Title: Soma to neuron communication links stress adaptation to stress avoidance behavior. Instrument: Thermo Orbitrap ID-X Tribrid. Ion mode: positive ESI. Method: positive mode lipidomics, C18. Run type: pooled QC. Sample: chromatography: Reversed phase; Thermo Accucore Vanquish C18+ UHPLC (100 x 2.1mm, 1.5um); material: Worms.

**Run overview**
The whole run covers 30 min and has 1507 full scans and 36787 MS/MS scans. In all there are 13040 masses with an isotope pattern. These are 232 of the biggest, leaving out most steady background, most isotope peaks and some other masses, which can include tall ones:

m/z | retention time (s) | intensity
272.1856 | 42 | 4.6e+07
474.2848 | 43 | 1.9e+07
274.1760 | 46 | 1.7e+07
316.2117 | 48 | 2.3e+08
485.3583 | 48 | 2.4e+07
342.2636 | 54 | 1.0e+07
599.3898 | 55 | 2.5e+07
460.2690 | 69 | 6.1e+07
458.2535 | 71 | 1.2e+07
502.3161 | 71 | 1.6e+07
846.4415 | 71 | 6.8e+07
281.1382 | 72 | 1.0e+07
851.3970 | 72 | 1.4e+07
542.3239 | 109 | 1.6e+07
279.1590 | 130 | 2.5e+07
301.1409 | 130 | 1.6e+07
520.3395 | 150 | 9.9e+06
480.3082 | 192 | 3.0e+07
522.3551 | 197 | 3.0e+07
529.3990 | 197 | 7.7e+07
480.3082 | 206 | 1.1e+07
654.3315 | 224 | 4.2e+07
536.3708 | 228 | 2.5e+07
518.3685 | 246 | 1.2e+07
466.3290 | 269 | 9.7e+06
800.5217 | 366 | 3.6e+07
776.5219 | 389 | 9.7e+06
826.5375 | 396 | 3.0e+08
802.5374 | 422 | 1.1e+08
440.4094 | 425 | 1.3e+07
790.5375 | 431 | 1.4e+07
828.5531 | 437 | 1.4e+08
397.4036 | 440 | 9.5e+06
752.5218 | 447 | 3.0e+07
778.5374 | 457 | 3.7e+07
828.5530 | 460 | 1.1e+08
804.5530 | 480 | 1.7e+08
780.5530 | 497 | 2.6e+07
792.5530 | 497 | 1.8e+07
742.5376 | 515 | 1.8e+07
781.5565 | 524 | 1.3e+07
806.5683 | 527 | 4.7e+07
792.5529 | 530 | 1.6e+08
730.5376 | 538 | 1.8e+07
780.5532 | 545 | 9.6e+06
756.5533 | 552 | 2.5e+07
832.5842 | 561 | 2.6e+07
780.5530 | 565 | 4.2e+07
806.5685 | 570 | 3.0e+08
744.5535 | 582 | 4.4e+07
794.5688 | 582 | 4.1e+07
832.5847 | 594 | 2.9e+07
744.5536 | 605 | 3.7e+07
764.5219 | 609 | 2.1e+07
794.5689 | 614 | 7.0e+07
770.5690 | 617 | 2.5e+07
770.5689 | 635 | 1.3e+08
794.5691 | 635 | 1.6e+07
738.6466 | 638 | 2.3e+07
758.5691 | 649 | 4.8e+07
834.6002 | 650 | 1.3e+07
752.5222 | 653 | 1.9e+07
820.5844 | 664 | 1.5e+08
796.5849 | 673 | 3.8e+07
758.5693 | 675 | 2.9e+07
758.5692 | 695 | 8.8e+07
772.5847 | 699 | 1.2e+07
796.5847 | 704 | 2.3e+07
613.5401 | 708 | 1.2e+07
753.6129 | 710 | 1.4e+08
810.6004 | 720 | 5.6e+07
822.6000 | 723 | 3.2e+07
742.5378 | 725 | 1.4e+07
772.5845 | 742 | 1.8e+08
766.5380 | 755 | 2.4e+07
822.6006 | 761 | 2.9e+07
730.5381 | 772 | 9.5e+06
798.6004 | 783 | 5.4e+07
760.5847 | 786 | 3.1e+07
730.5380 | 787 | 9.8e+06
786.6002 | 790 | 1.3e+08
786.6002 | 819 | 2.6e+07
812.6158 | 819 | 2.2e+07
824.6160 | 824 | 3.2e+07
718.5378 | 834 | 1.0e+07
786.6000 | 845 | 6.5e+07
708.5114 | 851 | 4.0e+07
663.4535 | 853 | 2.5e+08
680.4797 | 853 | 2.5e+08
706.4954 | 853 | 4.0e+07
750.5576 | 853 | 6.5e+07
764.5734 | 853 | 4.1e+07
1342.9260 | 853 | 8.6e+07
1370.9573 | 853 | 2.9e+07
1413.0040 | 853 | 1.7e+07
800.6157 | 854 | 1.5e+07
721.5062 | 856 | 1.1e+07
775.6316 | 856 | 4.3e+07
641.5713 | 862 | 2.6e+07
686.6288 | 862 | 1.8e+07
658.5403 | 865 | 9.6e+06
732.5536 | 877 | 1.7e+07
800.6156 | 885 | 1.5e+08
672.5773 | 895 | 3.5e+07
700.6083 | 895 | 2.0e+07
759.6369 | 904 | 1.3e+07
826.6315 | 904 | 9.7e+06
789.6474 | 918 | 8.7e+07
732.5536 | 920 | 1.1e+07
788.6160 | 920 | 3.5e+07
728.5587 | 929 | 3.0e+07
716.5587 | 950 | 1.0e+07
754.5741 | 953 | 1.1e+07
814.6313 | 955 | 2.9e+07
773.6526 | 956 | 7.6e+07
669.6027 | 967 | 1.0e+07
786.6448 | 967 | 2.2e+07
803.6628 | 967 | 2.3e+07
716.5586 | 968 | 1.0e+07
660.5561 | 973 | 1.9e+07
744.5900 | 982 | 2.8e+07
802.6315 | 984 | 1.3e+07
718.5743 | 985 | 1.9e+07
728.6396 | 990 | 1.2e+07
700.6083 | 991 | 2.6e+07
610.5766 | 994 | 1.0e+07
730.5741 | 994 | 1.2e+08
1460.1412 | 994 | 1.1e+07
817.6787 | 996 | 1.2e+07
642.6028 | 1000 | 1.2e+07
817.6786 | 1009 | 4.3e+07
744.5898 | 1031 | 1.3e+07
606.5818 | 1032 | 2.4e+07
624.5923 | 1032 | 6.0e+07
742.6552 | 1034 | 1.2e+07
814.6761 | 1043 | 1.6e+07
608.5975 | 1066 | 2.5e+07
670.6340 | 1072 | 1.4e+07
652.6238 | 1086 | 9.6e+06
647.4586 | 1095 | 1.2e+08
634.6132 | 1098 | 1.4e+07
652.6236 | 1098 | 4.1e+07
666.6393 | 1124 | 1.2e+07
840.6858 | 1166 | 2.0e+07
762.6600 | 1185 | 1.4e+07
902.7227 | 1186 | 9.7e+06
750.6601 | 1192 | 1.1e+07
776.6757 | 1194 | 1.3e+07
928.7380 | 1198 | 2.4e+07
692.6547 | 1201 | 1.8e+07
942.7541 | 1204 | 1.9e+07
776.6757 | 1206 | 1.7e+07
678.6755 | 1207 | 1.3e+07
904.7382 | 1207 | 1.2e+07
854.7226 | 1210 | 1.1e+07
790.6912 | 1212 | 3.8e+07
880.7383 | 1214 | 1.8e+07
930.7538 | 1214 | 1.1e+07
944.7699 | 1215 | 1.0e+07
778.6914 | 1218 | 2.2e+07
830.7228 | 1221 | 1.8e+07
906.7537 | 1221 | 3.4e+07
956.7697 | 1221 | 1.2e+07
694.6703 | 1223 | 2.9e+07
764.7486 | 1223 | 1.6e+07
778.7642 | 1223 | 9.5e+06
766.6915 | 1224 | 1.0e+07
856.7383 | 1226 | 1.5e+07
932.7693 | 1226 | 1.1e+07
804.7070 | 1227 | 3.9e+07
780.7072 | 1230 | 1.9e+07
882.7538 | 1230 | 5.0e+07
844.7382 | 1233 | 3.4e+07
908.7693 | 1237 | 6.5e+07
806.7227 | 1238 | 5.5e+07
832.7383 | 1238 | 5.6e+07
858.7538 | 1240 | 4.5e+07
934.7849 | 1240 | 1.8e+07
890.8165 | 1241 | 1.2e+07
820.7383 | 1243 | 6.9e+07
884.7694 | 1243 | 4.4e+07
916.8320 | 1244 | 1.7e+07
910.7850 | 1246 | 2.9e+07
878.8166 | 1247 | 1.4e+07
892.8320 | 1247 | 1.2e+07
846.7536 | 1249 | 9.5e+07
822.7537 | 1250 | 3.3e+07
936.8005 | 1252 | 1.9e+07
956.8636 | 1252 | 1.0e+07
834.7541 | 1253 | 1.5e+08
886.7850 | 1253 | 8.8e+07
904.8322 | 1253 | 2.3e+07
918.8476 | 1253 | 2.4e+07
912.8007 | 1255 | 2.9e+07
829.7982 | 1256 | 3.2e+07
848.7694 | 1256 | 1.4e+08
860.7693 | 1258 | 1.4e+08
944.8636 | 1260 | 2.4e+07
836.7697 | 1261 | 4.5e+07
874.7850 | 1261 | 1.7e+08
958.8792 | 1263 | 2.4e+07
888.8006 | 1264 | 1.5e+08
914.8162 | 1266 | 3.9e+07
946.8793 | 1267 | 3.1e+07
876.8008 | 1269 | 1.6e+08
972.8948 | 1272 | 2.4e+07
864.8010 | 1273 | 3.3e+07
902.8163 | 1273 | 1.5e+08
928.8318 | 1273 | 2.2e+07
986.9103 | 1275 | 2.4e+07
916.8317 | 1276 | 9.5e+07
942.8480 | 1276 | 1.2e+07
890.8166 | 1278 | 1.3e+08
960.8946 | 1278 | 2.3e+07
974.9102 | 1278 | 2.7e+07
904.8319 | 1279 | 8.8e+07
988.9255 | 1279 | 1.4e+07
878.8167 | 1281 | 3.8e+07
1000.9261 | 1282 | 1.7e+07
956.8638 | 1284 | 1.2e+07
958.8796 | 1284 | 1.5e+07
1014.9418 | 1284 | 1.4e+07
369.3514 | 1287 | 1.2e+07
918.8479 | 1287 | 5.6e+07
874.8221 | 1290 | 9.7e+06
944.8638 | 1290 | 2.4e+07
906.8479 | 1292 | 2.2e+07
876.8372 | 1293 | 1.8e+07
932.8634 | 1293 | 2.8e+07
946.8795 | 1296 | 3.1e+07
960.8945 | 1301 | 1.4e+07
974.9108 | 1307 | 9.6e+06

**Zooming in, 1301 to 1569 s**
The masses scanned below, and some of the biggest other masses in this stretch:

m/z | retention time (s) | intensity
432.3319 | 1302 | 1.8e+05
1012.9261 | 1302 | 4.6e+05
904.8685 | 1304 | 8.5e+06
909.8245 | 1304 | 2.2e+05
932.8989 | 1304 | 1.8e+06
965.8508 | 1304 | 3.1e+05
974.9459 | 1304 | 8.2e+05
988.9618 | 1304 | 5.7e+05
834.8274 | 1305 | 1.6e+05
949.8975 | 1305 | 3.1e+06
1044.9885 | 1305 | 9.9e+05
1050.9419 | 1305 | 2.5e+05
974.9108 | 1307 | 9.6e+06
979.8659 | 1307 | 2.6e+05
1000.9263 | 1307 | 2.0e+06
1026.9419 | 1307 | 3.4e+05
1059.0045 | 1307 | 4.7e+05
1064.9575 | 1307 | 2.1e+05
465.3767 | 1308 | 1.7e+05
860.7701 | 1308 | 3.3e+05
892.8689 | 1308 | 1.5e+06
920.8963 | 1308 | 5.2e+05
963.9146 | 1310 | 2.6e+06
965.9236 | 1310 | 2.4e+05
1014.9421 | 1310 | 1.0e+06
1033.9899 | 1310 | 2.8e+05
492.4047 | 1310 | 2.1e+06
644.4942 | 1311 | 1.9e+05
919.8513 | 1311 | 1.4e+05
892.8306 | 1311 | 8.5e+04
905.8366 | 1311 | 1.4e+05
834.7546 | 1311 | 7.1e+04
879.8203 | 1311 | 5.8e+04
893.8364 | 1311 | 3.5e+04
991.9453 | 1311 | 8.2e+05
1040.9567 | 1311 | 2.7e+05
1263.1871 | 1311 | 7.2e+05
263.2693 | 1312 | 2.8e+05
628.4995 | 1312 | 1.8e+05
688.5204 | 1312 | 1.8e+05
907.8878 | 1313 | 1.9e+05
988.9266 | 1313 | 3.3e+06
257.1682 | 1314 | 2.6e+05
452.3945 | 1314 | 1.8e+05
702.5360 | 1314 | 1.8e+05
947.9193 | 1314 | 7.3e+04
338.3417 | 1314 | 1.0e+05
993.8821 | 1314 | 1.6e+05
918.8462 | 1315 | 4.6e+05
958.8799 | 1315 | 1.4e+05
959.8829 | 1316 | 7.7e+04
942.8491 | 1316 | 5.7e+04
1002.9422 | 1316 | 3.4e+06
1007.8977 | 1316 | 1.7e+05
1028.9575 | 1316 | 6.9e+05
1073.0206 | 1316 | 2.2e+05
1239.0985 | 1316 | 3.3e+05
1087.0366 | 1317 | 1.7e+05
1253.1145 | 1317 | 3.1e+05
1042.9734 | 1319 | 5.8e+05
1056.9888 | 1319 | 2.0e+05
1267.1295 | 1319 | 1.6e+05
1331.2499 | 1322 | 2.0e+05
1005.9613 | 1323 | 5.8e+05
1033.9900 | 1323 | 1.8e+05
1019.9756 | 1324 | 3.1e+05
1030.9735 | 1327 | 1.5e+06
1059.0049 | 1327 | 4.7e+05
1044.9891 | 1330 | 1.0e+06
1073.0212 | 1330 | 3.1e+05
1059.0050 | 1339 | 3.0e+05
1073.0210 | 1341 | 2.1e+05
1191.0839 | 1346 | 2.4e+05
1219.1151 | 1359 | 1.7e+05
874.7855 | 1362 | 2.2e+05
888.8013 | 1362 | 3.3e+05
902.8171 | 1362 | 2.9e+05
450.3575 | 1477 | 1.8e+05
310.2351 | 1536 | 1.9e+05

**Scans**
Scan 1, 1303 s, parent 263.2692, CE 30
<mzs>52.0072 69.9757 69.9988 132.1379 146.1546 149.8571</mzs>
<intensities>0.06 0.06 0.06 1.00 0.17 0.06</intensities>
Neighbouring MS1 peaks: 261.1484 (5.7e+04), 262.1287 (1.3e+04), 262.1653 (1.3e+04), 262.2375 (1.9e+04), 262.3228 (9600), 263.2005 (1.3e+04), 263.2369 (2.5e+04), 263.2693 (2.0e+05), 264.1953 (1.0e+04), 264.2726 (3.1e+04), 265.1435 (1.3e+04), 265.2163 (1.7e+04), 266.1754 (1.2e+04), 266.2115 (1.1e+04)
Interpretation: Tentative composition C14H35N2O2+. This scan alone may not settle the call. Estimated probability 0.73.
Fragment ions:
132.1379: C7H18NO+
146.1546: C8H20NO+

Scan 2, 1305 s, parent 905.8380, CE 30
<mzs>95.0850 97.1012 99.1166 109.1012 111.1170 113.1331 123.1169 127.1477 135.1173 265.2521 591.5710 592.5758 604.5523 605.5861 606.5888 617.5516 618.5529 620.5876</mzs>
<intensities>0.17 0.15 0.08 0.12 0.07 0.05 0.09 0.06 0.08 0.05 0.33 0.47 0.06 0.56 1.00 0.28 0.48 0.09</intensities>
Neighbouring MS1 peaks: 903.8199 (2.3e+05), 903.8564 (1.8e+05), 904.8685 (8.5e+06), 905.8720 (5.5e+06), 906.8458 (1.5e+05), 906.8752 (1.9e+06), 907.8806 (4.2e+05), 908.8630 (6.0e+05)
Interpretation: Tentative composition C57H110NO6+. What was isolated is the M+1 isotope of that ion. The spectrum may be mixed.

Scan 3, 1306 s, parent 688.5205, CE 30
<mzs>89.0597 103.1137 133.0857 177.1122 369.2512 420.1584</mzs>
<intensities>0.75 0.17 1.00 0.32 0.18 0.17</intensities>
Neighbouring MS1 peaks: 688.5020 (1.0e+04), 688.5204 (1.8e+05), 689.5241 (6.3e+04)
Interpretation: Tentatively CCCCCCCCCCCCOCCOCCOCCOCCOCCOCCOCCOCCOCCOCCOCCO or a related isomer (C34H70O12, [M+NH4]+). Estimated probability 0.67. Likely class: Organooxygen compounds.
Fragment ions:
89.0597: C4H9O2+
133.0857: C6H13O3+
177.1122: C8H17O4+
369.2512: C20H35NO5+•

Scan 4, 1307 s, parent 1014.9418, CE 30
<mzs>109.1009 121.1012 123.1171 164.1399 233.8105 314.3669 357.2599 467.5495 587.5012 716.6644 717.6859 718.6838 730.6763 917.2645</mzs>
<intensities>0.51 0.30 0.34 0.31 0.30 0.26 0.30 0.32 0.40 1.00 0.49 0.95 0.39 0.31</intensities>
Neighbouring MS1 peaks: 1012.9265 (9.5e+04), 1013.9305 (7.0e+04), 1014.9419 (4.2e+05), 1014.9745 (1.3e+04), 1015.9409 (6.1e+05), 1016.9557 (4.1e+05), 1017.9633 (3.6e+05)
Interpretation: Tentative composition C65H124NO6+.
Fragment ions:
109.1009: C8H13+
121.1012: C9H13+
123.1171: C9H15+
587.5012: C38H67O4+
716.6644: C47H88O4+•

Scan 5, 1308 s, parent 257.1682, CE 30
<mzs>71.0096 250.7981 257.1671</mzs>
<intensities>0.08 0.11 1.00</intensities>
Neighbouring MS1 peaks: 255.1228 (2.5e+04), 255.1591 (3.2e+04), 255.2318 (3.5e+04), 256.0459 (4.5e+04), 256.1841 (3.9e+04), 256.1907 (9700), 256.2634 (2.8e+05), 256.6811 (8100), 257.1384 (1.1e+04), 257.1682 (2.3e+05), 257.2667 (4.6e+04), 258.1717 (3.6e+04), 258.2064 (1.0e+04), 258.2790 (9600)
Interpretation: The ion is C13H25N2OS+. This scan alone may not settle the call.

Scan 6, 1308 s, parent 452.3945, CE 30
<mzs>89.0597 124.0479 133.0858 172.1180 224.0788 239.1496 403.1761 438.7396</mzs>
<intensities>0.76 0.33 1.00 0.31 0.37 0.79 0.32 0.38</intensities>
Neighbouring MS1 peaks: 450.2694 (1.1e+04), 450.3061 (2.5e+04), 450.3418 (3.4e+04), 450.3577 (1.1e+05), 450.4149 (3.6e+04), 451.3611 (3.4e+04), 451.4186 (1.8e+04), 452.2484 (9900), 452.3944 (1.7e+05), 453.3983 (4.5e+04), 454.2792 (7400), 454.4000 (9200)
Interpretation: Tentative composition C24H54NO6+. This scan alone may not settle the call.

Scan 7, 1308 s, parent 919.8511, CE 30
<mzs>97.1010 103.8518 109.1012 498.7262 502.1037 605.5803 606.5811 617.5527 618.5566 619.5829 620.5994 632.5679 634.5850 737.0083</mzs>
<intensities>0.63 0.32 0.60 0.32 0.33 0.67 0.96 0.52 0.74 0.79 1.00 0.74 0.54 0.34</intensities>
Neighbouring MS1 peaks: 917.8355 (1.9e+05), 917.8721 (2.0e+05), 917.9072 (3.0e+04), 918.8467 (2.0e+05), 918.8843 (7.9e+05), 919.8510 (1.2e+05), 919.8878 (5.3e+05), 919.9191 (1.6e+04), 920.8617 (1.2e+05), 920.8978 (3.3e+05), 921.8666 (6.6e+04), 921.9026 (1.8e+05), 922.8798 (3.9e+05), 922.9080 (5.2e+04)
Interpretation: Tentative composition C58H112NO6+. What was isolated is the M+1 isotope of that ion. The spectrum may be mixed.

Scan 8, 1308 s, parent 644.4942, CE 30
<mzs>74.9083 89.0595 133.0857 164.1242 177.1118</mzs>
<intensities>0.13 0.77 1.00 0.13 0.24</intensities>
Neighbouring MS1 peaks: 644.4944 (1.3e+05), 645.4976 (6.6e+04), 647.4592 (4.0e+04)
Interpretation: Tentatively CCCCCCCCCCCCOCCOCCOCCOCCOCCOCCOCCOCCOCCOCCO or a related isomer (C32H66O11, [M+NH4]+). Estimated probability 0.52. Likely class: Organooxygen compounds.
Fragment ions:
89.0595: C4H9O2+
133.0857: C6H13O3+
177.1118: C8H17O4+

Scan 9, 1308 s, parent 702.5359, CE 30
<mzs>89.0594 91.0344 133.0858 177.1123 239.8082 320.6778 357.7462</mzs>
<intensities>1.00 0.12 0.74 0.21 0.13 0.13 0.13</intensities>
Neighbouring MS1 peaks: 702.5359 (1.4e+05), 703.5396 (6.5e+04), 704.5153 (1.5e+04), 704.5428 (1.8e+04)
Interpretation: C35H76NO12+; most likely C35H72O12 as [M+NH4]+. No structure assigned. Estimated probability 0.82. Likely class: Organooxygen compounds.
Chance of each structure for C35H72O12 [M+NH4]+:
CCCCCCCCCCCCCOCCOCCOCCOCCOCCOCCOCCOCCOCCOCCOCCO: 46%
CC(C)CCCCCCCCCCOCCOCCOCCOCCOCCOCCOCCOCCOCCOCCOCCO: 4%
none of these: 50%
Fragment ions:
89.0594: C4H9O2+
133.0858: C6H13O3+
177.1123: C8H17O4+

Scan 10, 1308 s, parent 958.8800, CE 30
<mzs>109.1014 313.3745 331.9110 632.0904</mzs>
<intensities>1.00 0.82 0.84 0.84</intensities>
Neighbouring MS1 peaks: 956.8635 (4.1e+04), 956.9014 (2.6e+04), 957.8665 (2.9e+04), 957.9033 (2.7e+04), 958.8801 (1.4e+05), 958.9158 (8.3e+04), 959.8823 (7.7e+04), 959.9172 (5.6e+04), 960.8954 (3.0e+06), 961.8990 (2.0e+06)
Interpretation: Tentative composition C61H116NO6+.

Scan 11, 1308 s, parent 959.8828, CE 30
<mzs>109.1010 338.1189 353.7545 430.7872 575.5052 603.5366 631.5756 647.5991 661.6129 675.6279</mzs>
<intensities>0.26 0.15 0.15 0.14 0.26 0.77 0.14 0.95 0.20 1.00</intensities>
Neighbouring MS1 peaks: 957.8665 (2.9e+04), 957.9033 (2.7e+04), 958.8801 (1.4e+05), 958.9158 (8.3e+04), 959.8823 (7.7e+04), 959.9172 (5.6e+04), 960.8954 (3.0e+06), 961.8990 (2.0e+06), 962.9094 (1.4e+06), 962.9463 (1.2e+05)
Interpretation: Tentative composition C61H116NO6+. What was isolated is the M+1 isotope of that ion.

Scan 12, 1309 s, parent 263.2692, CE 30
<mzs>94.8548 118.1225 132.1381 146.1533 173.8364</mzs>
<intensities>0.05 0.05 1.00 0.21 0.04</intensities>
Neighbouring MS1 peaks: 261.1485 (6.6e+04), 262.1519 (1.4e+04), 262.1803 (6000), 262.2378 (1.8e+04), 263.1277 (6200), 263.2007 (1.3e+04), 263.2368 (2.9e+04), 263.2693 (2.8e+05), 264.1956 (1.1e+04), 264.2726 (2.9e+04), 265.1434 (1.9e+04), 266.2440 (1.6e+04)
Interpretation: Tentative composition C14H35N2O2+. This scan alone may not settle the call. Estimated probability 0.73.
Fragment ions:
118.1225: C6H16NO+
132.1381: C7H18NO+
146.1533: C8H20NO+

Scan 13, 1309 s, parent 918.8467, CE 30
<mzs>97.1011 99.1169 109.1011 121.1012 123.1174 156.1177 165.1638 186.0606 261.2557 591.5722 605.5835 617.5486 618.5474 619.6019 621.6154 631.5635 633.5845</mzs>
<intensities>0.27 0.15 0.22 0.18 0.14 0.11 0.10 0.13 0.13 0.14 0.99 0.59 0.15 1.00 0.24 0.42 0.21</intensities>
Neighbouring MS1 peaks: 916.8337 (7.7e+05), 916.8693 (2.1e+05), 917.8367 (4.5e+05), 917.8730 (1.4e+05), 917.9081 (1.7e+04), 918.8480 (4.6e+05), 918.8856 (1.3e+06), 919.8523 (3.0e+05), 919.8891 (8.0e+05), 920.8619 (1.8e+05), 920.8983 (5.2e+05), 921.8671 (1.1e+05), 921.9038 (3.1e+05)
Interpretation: Tentative composition C58H112NO6+. The spectrum may be mixed.
Fragment ions:
97.1011: C7H13+
99.1169: C7H15+
109.1011: C8H13+
121.1012: C9H13+
123.1174: C9H15+
165.1638: C12H21+
617.5486: C40H73O4+
619.6019: C41H79O3+
621.6154: C41H81O3+
631.5635: C41H75O4+

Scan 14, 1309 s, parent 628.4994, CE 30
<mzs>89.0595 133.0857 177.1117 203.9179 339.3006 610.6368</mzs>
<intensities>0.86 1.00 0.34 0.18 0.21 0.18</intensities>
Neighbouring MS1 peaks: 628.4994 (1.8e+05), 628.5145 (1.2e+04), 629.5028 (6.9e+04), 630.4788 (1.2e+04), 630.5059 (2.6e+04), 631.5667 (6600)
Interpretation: Tentatively CCCCCCCCCCCCCCOCCOCCOCCOCCOCCOCCOCCOCCOCCO or a related isomer (C32H66O10, [M+NH4]+). Estimated probability 0.63. Likely class: Organooxygen compounds.
Fragment ions:
89.0595: C4H9O2+
133.0857: C6H13O3+
177.1117: C8H17O4+

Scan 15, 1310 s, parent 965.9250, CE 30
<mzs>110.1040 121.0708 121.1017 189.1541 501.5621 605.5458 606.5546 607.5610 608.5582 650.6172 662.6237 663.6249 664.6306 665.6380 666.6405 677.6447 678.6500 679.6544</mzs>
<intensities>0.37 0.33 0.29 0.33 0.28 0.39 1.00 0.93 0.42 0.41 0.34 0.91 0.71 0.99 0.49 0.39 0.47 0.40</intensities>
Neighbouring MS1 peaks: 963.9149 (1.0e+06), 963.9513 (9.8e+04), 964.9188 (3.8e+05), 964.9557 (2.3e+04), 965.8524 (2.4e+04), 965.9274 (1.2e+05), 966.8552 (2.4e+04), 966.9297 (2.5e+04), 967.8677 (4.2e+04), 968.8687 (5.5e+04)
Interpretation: Tentative composition C60H121N2O6+. Another ion of the same compound would help confirm this.

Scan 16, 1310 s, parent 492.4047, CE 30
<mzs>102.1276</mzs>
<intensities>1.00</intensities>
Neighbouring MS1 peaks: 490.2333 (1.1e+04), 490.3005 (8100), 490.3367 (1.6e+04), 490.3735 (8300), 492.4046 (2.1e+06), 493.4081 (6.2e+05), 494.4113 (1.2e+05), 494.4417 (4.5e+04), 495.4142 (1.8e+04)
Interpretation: Tentative composition C30H54NO4+. Estimated probability 0.69.
Fragment ions:
102.1276: C6H16N+

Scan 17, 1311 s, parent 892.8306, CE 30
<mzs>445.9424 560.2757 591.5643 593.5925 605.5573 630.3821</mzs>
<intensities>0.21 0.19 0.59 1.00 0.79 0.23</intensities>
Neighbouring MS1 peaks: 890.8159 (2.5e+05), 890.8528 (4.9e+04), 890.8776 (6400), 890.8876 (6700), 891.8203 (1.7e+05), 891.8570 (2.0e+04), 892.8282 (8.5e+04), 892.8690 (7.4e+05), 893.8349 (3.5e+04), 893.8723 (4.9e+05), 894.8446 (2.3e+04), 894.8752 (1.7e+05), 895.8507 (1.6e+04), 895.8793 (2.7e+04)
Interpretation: Tentative composition C56H110NO6+. This scan alone may not settle the call. The spectrum may be mixed.

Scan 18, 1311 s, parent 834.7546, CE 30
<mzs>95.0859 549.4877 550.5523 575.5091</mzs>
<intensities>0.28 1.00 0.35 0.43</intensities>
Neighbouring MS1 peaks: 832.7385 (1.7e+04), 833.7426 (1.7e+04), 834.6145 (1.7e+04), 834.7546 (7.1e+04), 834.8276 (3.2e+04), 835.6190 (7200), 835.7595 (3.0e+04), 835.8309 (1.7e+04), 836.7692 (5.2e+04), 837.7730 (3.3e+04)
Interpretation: C52H100NO6+; most likely C52H96O6 as [M+NH4]+. No structure assigned. Estimated probability 0.94. Likely class: Glycerolipids.
Fragment ions:
95.0859: C7H11+
549.4877: C35H65O4+

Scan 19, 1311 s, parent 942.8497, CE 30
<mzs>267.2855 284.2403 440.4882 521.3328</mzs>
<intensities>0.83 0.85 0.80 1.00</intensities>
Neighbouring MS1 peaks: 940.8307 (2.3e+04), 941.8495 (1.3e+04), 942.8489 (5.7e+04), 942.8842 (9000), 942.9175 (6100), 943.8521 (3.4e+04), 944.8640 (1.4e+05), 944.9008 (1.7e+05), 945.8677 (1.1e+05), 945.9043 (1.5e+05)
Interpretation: Tentative composition C60H112NO6+. This scan alone may not settle the call. Much of the strong signal is not assigned to this ion.

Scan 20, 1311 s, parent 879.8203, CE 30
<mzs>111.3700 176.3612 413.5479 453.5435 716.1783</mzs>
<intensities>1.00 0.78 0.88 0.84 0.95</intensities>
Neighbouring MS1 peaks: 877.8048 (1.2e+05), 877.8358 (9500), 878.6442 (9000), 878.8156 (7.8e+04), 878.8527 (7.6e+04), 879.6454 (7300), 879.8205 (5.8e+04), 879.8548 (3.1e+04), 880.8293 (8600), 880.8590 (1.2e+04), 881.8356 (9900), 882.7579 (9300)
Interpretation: The ion is C55H108NO6+. What was isolated is the M+1 isotope of that ion.

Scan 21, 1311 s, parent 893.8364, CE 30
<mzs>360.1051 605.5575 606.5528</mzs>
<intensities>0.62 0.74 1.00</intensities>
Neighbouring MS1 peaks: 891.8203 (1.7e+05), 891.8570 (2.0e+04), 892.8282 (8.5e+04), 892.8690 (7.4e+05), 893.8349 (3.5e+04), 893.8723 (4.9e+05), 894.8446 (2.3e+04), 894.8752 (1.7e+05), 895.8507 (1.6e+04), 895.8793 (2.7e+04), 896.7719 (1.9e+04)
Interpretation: Tentative composition C56H110NO6+. What was isolated is the M+1 isotope of that ion. The spectrum may be mixed.

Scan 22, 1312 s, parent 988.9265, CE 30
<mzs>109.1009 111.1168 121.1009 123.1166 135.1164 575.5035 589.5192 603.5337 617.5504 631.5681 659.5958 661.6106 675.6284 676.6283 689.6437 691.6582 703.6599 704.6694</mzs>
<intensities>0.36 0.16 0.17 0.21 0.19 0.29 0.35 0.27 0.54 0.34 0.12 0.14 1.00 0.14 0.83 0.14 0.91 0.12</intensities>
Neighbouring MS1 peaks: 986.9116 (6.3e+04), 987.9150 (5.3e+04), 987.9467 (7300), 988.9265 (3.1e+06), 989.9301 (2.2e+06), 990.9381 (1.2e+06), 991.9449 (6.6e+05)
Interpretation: Level 3: TG 60:2 | C63H118O6 | [M+NH4]+.
Fragment ions:
109.1009: C8H13+
111.1168: C8H15+
121.1009: C9H13+
123.1166: C9H15+
135.1164: C10H15+
575.5035: C37H67O4+
589.5192: C38H69O4+
603.5337: C39H71O4+
617.5504: C40H73O4+
659.5958: C43H79O4+
661.6106: C43H81O4+
675.6284: C44H83O4+
689.6437: C45H85O4+
691.6582: C45H87O4+
703.6599: C46H87O4+

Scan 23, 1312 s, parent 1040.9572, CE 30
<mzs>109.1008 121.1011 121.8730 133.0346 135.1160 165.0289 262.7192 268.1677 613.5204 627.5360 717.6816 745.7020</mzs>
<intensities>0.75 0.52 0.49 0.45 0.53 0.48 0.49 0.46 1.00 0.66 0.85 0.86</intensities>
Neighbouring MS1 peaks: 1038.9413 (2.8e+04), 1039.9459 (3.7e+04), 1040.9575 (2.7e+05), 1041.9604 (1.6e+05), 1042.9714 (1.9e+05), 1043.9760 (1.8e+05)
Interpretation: The ion is C67H126NO6+.

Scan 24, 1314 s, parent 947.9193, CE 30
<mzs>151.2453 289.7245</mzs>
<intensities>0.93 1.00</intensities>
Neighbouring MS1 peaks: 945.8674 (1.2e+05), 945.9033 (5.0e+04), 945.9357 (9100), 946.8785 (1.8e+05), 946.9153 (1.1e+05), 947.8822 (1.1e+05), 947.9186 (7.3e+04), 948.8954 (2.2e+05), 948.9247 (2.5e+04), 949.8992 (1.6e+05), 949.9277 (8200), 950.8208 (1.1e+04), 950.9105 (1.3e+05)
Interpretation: Tentative composition C61H120NO5+. What was isolated is the M+1 isotope of that ion. The spectrum may be mixed.

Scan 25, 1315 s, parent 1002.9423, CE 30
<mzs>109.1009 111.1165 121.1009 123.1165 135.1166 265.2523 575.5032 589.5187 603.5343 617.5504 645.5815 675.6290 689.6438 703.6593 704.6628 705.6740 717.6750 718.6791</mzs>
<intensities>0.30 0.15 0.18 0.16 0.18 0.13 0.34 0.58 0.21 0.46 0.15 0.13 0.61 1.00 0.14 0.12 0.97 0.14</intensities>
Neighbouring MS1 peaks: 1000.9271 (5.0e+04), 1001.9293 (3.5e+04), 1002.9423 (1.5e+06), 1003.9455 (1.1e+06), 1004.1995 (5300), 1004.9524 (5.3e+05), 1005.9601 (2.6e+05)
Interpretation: [M+NH4]+ of TG 61:2, C64H120O6 (rule-based lipid annotation).
Fragment ions:
109.1009: C8H13+
111.1165: C8H15+
121.1009: C9H13+
123.1165: C9H15+
135.1166: C10H15+
265.2523: C18H33O+
575.5032: C37H67O4+
589.5187: C38H69O4+
603.5343: C39H71O4+
617.5504: C40H73O4+
645.5815: C42H77O4+
675.6290: C44H83O4+
689.6438: C45H85O4+
703.6593: C46H87O4+
705.6740: C46H89O4+
717.6750: C47H89O4+

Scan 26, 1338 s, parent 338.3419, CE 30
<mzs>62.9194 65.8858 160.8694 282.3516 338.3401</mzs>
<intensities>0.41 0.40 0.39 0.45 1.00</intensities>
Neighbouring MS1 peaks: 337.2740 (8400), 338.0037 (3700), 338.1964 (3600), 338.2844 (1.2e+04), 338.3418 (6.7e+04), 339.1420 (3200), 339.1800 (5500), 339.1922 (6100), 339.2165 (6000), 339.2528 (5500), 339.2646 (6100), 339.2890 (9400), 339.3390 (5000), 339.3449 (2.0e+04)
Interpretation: Tentative composition C22H44NO+. This scan alone may not settle the call. Much of the strong signal is not assigned to this ion.

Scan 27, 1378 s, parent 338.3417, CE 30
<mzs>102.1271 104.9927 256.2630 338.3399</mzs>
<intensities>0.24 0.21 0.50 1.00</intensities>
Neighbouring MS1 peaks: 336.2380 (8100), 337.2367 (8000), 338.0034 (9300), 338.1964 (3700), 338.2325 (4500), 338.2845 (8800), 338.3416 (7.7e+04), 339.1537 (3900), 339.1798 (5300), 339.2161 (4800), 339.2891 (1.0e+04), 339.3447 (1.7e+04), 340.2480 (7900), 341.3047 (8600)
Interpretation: The ion is C22H44NO+. Estimated probability 0.95.
Fragment ions:
102.1271: C6H16N+
256.2630: C16H34NO+
338.3399: C22H44NO+ (precursor)

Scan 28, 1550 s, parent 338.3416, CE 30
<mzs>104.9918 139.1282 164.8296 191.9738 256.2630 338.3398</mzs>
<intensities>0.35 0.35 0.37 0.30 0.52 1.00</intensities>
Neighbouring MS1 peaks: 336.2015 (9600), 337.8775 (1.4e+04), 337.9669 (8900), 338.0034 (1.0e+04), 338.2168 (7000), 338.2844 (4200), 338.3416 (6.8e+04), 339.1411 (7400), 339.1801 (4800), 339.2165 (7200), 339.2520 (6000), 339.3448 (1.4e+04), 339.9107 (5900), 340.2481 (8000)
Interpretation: Tentative composition C22H44NO+.

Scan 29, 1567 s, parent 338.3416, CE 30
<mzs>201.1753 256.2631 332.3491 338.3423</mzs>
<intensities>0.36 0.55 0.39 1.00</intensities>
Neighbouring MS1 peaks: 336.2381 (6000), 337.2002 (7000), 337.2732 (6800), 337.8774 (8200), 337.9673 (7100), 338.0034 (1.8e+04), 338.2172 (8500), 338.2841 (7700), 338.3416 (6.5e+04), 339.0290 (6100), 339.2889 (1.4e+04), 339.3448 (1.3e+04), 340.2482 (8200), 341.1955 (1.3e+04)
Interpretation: Tentative composition C22H44NO+.

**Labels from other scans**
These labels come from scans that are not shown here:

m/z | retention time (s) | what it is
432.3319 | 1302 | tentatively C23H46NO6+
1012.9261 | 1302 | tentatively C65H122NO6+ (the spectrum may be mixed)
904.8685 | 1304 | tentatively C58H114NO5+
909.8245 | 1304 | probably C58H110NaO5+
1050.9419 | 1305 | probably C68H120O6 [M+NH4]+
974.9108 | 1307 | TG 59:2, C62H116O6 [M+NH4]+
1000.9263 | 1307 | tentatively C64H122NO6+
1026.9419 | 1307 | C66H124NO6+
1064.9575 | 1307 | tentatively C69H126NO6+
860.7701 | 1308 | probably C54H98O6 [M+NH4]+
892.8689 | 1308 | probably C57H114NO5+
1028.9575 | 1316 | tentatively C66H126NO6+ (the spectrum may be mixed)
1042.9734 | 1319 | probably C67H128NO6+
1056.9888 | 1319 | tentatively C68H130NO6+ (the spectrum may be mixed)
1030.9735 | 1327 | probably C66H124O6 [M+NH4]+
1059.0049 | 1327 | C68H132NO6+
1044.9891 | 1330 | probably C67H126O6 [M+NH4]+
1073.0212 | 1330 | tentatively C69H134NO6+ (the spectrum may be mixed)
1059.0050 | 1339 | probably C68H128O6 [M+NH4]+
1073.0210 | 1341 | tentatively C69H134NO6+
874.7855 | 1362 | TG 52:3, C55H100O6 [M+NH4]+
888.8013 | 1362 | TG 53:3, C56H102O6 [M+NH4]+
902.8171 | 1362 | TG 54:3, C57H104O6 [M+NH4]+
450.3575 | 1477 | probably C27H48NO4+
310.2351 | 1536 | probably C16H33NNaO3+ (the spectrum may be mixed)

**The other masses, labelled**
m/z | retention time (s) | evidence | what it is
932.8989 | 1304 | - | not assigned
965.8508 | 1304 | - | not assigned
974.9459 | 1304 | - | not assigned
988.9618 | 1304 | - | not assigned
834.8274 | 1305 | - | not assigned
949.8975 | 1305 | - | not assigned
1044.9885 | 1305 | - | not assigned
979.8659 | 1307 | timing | probably [M+Na]+ of the molecule that gives 974.9108 (TG 59:2)
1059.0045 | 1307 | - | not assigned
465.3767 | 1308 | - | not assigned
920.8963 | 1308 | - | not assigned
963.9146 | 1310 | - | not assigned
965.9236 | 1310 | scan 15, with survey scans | probably an isotope peak of 963.9146, and not the ion that its scan alone suggests
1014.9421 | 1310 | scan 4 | tentatively C65H124NO6+
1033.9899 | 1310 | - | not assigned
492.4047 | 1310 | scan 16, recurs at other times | tentatively C30H54NO4+ (perhaps background, or a peak's tail)
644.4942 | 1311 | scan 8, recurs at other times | tentatively CCCCCCCCCCCCOCCOCCOCCOCCOCCOCCOCCOCCOCCOCCO or an isomer, C32H66O11 [M+NH4]+, usually a lab contaminant (perhaps background, or a peak's tail)
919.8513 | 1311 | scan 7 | perhaps an isotope peak of C58H112NO6+
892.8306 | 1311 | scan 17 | tentatively C56H110NO6+ (the spectrum may be mixed)
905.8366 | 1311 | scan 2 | perhaps an isotope peak of C57H110NO6+
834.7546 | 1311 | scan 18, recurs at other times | probably C52H96O6 [M+NH4]+ (perhaps background, or a peak's tail)
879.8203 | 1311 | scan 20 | perhaps an isotope peak of C55H108NO6+
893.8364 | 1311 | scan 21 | perhaps an isotope peak of C56H110NO6+
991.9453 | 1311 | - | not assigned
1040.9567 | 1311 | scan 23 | probably C67H126NO6+
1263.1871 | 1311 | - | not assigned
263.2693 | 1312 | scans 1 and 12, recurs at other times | tentatively C14H35N2O2+ (perhaps background, or a peak's tail)
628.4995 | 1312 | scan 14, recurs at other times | tentatively CCCCCCCCCCCCCCOCCOCCOCCOCCOCCOCCOCCOCCOCCO or an isomer, C32H66O10 [M+NH4]+, usually a lab contaminant (perhaps background, or a peak's tail)
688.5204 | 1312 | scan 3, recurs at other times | tentatively CCCCCCCCCCCCOCCOCCOCCOCCOCCOCCOCCOCCOCCOCCOCCO or an isomer, C34H70O12 [M+NH4]+, usually a lab contaminant (perhaps background, or a peak's tail)
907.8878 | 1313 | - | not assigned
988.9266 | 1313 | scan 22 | TG 60:2, C63H118O6 [M+NH4]+
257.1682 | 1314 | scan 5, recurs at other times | probably C13H25N2OS+ (perhaps background, or a peak's tail)
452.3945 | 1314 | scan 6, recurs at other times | tentatively C24H54NO6+ (perhaps background, or a peak's tail)
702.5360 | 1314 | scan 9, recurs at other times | probably C35H72O12 [M+NH4]+ (perhaps background, or a peak's tail)
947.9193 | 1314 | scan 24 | perhaps an isotope peak of C61H120NO5+
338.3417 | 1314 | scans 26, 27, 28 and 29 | tentatively C22H44NO+ (the spectrum may be mixed)
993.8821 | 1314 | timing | probably [M+Na]+ of the molecule that gives 988.9266 (TG 60:2)
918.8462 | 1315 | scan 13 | tentatively C58H112NO6+ (the spectrum may be mixed)
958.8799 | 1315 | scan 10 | tentatively C61H116NO6+
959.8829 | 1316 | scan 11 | perhaps an isotope peak of C61H116NO6+
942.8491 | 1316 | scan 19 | tentatively C60H112NO6+ (the spectrum may be mixed)
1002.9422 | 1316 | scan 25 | TG 61:2, C64H120O6 [M+NH4]+
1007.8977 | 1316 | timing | probably [M+Na]+ of the molecule that gives 1002.9422 (TG 61:2)
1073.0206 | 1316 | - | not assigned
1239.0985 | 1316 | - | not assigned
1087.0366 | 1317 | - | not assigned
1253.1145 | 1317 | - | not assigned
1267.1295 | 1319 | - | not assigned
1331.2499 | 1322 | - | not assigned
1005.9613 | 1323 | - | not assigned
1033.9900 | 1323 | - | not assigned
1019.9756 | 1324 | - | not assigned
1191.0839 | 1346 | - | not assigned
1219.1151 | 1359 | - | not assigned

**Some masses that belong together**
- At 1307 s, 2 masses probably come from one molecule, TG 59:2 (C62H116O6): 974.9108 [M+NH4]+ and 979.8659 [M+Na]+.
- At 1313 s, 2 masses probably come from one molecule, TG 60:2 (C63H118O6): 988.9266 [M+NH4]+ and 993.8821 [M+Na]+.
- At 1316 s, 2 masses probably come from one molecule, TG 61:2 (C64H120O6): 1002.9422 [M+NH4]+ and 1007.8977 [M+Na]+.